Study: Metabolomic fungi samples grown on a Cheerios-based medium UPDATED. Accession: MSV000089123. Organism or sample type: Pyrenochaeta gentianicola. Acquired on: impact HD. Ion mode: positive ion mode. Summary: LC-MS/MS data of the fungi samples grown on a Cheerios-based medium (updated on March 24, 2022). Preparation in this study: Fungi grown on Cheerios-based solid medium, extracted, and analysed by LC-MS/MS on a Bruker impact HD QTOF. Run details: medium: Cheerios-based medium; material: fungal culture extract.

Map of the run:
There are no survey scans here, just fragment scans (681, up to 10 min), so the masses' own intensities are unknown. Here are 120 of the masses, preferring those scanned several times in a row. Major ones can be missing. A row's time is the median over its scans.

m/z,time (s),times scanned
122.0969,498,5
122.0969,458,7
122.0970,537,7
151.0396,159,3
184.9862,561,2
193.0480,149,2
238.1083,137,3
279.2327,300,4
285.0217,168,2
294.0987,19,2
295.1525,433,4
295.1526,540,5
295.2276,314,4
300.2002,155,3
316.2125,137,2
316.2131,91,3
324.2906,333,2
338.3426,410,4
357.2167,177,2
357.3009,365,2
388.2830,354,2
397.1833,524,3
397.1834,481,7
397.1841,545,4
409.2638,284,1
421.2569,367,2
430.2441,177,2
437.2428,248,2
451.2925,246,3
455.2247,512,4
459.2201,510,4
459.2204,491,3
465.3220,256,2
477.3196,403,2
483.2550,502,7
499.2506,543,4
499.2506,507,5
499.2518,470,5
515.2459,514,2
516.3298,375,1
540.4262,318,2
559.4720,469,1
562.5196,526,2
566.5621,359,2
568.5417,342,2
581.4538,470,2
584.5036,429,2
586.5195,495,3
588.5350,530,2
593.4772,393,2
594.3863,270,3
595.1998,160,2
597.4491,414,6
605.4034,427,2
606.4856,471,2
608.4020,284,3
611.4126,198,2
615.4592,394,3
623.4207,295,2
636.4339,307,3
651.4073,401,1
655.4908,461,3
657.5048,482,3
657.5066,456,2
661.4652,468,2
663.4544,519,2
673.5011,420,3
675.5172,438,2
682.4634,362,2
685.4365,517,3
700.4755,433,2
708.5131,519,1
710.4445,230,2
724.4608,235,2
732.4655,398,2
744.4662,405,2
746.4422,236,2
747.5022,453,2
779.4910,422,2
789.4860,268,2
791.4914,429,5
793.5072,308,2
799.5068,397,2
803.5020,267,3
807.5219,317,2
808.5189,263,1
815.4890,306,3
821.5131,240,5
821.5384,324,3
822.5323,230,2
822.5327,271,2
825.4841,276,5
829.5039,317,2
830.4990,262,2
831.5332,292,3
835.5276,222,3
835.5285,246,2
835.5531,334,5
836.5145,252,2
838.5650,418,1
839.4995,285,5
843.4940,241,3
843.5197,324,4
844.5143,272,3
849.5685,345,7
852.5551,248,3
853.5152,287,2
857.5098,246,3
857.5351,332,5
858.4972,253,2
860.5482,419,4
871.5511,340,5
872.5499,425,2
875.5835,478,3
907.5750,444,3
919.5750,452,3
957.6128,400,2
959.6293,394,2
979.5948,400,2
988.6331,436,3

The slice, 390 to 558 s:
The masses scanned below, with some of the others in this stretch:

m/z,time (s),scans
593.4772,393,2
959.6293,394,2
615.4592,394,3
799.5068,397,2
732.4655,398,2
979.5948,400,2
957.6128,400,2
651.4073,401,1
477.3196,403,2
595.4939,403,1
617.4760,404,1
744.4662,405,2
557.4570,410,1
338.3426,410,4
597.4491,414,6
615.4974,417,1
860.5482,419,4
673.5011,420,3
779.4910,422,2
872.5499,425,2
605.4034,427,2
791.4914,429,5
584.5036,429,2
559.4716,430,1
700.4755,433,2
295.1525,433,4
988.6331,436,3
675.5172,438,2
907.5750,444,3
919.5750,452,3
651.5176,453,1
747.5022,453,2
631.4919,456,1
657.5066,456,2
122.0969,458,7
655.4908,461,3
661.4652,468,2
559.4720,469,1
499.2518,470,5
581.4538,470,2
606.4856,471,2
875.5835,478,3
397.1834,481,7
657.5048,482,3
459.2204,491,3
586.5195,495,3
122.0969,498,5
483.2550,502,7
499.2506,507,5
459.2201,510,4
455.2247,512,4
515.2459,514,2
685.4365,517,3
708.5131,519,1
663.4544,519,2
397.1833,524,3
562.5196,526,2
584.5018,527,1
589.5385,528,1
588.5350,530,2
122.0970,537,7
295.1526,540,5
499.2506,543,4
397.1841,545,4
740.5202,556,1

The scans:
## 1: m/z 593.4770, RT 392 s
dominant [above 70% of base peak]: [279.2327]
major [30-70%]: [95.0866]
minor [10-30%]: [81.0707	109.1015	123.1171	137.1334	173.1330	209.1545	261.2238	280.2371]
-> Assigned ions: 279.2327 C18H31O2+, 109.1015 C8H13+, 95.0866 C7H11+. Composition C36H65O6+; not identified further.

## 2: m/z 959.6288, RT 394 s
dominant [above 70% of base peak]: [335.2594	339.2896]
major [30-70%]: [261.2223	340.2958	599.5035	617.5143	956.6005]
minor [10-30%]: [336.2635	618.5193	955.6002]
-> No confident match or formula.

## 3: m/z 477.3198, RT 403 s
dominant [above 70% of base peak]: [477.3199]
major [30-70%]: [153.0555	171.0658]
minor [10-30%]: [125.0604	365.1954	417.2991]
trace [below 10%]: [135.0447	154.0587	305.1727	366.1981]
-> Assigned ions: 417.2991 C24H42NaO4+, 365.1954 C18H30NaO6+, 305.1727 C16H26NaO4+, 171.0658 C8H11O4+, 153.0555 C8H9O3+, 125.0604 C7H9O2+. Likely formula C26H46O6 ([M+Na]+, ion C26H46NaO6+).
Chance of each structure for C26H46O6 [M+Na]+: CCCCC(CC)COC(=O)C1CCC(OC(C)=O)CC1C(=O)OCC(CC)CCCC (in silico), p=6%; CCCCC(CC)COC(=O)C1CC(OC(C)=O)CC(C(=O)OCC(CC)CCCC)C1 (in silico), p=4%; not listed, p=90%

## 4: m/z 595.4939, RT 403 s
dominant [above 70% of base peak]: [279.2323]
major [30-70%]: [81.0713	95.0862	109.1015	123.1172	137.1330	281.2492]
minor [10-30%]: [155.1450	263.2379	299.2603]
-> Peaks explained: 279.2323 C18H31O2+, 109.1015 C8H13+, 95.0862 C7H11+. Composition C36H67O6+; not identified further.
Chance of each structure for C36H66O6 [M+H]+: CCCCCCC(O)CC1OC1CCCCCCCC(=O)OC(CC=CCCCCCCCC(=O)O)CCCCCC, p=7%; not listed, p=93%

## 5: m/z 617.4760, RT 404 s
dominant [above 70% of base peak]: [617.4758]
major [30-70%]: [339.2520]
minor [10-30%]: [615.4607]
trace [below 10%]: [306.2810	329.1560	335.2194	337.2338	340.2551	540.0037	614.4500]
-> Likely formula C36H66O6 ([M+Na]+, ion C36H66NaO6+). This ion alone may not settle the call.

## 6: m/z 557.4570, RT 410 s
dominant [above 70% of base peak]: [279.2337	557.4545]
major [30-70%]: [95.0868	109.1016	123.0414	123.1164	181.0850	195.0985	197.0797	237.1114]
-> Possibly a dimer of the ion at 279.2337. By mass alone: 109.1016 C8H13+.

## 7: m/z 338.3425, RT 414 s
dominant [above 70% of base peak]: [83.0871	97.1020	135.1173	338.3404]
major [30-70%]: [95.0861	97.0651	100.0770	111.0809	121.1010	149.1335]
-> C22H43NO, seen as [M+H]+: FA 22:1 amide.

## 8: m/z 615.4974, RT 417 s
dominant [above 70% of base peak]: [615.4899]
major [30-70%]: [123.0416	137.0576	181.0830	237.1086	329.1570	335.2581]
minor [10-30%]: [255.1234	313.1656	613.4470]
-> Unknown.

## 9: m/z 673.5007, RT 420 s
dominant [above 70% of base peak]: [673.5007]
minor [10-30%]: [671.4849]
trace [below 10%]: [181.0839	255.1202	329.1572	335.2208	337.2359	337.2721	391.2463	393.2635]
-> Peaks explained: 391.2463 C21H36NaO5+, 337.2359 C18H34NaO4+, 335.2208 C18H32NaO4+, 329.1572 C14H26NaO7+, 255.1202 C11H20NaO5+, 181.0839 C8H14NaO3+. Best ion formula, uncertain: C39H70NaO7+.

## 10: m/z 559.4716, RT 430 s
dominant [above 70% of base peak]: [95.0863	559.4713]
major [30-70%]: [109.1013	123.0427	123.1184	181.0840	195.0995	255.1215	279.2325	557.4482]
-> By mass alone: 109.1013 C8H13+, 95.0863 C7H11+.

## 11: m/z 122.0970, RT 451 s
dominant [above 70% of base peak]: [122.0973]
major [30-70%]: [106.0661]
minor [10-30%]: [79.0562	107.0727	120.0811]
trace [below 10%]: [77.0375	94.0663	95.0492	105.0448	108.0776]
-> Fragments: 106.0661 C7H8N+, 94.0663 C6H8N+. Likely formula C8H11N ([M+H]+, ion C8H12N+).
Chance of each structure for C8H11N [M+H]+: 2,4,6-Trimethylpyridine, Cc1cc(C)nc(C)c1, p=38%; 2,3,6-trimethylpyridine, Cc1ccc(C)c(C)n1, p=4%; not listed, p=58%

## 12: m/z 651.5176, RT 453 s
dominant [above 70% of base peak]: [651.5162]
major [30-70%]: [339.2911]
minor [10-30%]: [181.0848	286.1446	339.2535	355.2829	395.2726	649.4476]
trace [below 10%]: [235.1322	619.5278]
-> Not annotated.

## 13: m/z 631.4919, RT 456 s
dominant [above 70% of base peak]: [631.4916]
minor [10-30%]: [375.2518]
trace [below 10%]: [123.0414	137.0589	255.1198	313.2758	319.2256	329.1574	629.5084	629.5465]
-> Unknown.

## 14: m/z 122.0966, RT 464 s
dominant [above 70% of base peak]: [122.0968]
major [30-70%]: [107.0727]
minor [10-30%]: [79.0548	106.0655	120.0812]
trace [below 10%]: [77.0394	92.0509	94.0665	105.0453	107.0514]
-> Composition C8H12N+; not identified further. Class: Pyridines and derivatives.

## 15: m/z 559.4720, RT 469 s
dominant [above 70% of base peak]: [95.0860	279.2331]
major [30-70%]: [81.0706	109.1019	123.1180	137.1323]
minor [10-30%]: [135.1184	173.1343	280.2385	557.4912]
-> Fragment formulas: 279.2331 C18H31O2+, 137.1323 C10H17+, 123.1180 C9H15+, 109.1019 C8H13+, 95.0860 C7H11+, 81.0706 C6H9+. Composition C36H63O4+; not identified further. Class: Fatty Acyls.

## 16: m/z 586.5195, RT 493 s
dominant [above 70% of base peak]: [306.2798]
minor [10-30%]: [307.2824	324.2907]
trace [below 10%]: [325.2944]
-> Likely formula C38H67NO3 ([M+H]+, ion C38H68NO3+).
Chance of each structure for C38H67NO3 [M+H]+: CCCCCC=CCC=CCCCCCCCC(=O)NCCOC(=O)CCCCCCCC=CCC=CCCCCC (in silico), p=18%; CCCCCC=CCC=CCCCCCCCC(=O)N(CCO)C(=O)CCCCCCCC=CCC=CCCCCC, p=4%; not listed, p=78%

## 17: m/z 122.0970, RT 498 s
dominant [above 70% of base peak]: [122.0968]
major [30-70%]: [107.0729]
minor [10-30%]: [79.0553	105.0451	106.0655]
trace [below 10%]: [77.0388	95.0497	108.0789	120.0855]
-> Peaks explained: 106.0655 C7H8N+, 79.0553 C6H7+, 77.0388 C6H5+. Composition C8H12N+; not identified further.

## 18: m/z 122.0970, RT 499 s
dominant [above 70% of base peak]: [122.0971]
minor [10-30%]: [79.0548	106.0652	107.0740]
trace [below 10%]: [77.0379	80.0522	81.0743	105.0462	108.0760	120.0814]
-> Assigned product ions: 106.0652 C7H8N+, 79.0548 C6H7+, 77.0379 C6H5+. Composition C8H12N+; not identified further. Class: Pyridines and derivatives.

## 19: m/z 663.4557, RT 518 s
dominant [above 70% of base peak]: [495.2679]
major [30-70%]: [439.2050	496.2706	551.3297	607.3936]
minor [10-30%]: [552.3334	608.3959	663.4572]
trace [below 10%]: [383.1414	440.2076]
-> Assigned product ions: 551.3297 C34H48O4P+, 495.2679 C30H40O4P+. Level 2: Tris(2,4-di-tert-butylphenyl)phosphate | C42H63O4P | [M+H]+ | CC(C)(C)c1ccc(OP(=O)(Oc2ccc(C(C)(C)C)cc2C(C)(C)C)Oc2ccc(C(C)(C)C)cc2C(C)(C)C)c(C(C)(C)C)c1

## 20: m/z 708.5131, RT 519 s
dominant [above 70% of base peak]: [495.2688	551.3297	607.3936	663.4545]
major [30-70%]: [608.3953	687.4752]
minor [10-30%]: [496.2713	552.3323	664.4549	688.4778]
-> Mass differences fit C2H7N to 663.4545.

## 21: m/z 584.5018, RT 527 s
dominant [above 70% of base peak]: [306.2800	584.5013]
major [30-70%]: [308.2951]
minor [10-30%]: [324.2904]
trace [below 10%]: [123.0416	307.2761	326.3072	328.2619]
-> Likely formula C36H67NO3 ([M+Na]+, ion C36H67NNaO3+). This ion alone may not settle the call.

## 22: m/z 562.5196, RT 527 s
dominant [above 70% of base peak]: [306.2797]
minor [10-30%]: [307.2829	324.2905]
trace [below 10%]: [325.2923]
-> Appears at about the same time as scan 21, and together they fit one molecule, C36H67NO3, as [M+Na]+ there and [M+H]+ here. So this ion is probably C36H68NO3+.
Chance of each structure for C36H67NO3 [M+H]+: CCCCCC=CCC=CCCCCCCCC(=O)NCCOC(=O)CCCCCCCCCCCCCCC (in silico), p=15%; N-hexadecanoyl-N-(2-hydroxyethyl)octadeca-9,12-dienamide, CCCCCC=CCC=CCCCCCCCC(=O)N(CCO)C(=O)CCCCCCCCCCCCCCC, p=7%; 2-(hexadecanoylamino)ethyl (9Z,12Z)-octadeca-9,12-dienoate, CCCCCC=CCC=CCCCCCCCC(=O)OCCNC(=O)CCCCCCCCCCCCCCC, p=6%; not listed, p=72%

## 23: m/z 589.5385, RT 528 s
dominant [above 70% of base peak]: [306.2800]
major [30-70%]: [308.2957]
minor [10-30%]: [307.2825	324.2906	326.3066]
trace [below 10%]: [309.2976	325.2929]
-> Likely formula C38H69NO3 ([M+H]+, ion C38H70NO3+). The selected precursor is its M+1 isotope peak.

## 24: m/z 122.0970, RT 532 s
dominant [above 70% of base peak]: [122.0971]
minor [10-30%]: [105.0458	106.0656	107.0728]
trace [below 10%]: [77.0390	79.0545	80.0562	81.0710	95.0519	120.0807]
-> Peaks explained: 106.0656 C7H8N+, 81.0710 C6H9+, 79.0545 C6H7+, 77.0390 C6H5+. Likely formula C8H11N ([M+H]+, ion C8H12N+).
Chance of each structure for C8H11N [M+H]+: 2,4,6-Trimethylpyridine, Cc1cc(C)nc(C)c1, p=38%; 2,3,6-trimethylpyridine, Cc1ccc(C)c(C)n1, p=4%; not listed, p=58%

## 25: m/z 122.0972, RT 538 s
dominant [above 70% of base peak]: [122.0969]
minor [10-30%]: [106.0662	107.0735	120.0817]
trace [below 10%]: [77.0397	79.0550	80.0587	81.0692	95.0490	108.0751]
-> Assigned product ions: 106.0662 C7H8N+, 79.0550 C6H7+, 77.0397 C6H5+. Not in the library, but it fragments like 3,5-Dimethylpyridine (Cc1cncc(C)c1) offset by +14.0157 = +CH2. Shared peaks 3, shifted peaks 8. Likely C8H11N, observed as [M+H]+. Reads as one more CH2 (methylated form or homolog). The link is tentative.

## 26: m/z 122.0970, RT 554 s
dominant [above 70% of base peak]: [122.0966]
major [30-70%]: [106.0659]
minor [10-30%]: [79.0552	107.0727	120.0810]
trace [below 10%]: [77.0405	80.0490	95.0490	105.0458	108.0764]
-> Fragments: 106.0659 C7H8N+, 80.0490 C5H6N+, 79.0552 C6H7+. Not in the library, but it fragments like 3,5-Dimethylpyridine (Cc1cncc(C)c1) offset by +14.0157 = +CH2. 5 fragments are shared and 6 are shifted. Formula C8H11N, [M+H]+. Most simply one more CH2 (methylated form or homolog), position undetermined. The scaffold is a hypothesis.

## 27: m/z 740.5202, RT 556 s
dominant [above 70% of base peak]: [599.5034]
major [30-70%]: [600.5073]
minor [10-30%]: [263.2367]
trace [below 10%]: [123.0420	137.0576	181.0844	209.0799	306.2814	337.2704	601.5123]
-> Fragment formulas: 599.5034 C39H67O4+, 263.2367 C18H31O+. Lipid: PE 36:4 (C41H74NO8P, [M+H]+).

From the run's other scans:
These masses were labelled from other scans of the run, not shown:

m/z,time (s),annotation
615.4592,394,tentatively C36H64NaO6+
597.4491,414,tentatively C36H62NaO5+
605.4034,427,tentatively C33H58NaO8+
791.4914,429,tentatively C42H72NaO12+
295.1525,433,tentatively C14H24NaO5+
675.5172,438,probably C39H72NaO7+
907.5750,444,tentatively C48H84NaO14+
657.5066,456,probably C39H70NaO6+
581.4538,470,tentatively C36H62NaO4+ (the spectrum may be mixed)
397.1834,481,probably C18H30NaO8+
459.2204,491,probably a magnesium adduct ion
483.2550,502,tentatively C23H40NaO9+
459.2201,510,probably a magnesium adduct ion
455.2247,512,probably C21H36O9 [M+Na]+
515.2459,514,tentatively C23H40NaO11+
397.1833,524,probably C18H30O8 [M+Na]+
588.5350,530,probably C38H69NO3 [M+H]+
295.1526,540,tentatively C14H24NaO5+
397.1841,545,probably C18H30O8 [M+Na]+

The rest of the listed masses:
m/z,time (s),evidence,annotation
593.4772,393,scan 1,C36H65O6+
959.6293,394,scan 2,not assigned
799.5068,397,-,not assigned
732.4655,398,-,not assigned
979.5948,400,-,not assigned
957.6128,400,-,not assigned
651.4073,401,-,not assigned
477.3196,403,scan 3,probably C26H46O6 [M+Na]+
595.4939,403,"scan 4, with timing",probably [M+H]+ of the molecule that gives 617.4760 (C36H66O6)
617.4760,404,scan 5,probably C36H66O6 [M+Na]+
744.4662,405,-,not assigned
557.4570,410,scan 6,not assigned
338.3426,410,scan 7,"putatively FA 22:1 amide, C22H43NO [M+H]+, usually a lab contaminant"
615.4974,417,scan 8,not assigned
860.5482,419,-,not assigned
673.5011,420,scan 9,tentatively C39H70NaO7+
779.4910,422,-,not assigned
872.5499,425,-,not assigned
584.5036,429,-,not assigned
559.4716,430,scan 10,not assigned
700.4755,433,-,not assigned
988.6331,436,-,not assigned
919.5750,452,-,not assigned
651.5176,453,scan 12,not assigned
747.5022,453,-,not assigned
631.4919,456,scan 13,not assigned
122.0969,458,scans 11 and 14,probably C8H11N [M+H]+
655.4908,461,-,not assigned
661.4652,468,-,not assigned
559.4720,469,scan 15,C36H63O4+
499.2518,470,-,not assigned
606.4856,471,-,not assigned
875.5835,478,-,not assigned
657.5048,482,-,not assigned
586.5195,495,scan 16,probably C38H67NO3 [M+H]+
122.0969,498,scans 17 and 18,C8H12N+
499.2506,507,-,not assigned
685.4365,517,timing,"probably [M+Na]+ of the molecule that gives 663.4544 (putatively Tris(2,4-di-tert-butylphenyl)phosphate), usually a lab contaminant"
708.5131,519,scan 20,not assigned
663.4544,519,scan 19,"putatively Tris(2,4-di-tert-butylphenyl)phosphate, C42H63O4P [M+H]+, usually a lab contaminant"
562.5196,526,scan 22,probably C36H67NO3 [M+H]+
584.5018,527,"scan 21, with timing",probably [M+Na]+ of the molecule that gives 562.5196 (C36H67NO3)
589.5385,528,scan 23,perhaps an isotope peak of C38H70NO3+
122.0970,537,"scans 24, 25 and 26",probably C8H11N [M+H]+
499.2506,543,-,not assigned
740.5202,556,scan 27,"PE 36:4, C41H74NO8P [M+H]+"

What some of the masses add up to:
- At 404 s, 2 masses probably come from one molecule, C36H66O6: 617.4760 [M+Na]+ and 595.4939 [M+H]+.
- At 519 s, 2 masses probably come from one molecule, putatively Tris(2,4-di-tert-butylphenyl)phosphate (C42H63O4P), usually a lab contaminant: 663.4544 [M+H]+ and 685.4365 [M+Na]+.
- At 526 s, 2 masses probably come from one molecule, C36H67NO3: 562.5196 [M+H]+ and 584.5018 [M+Na]+.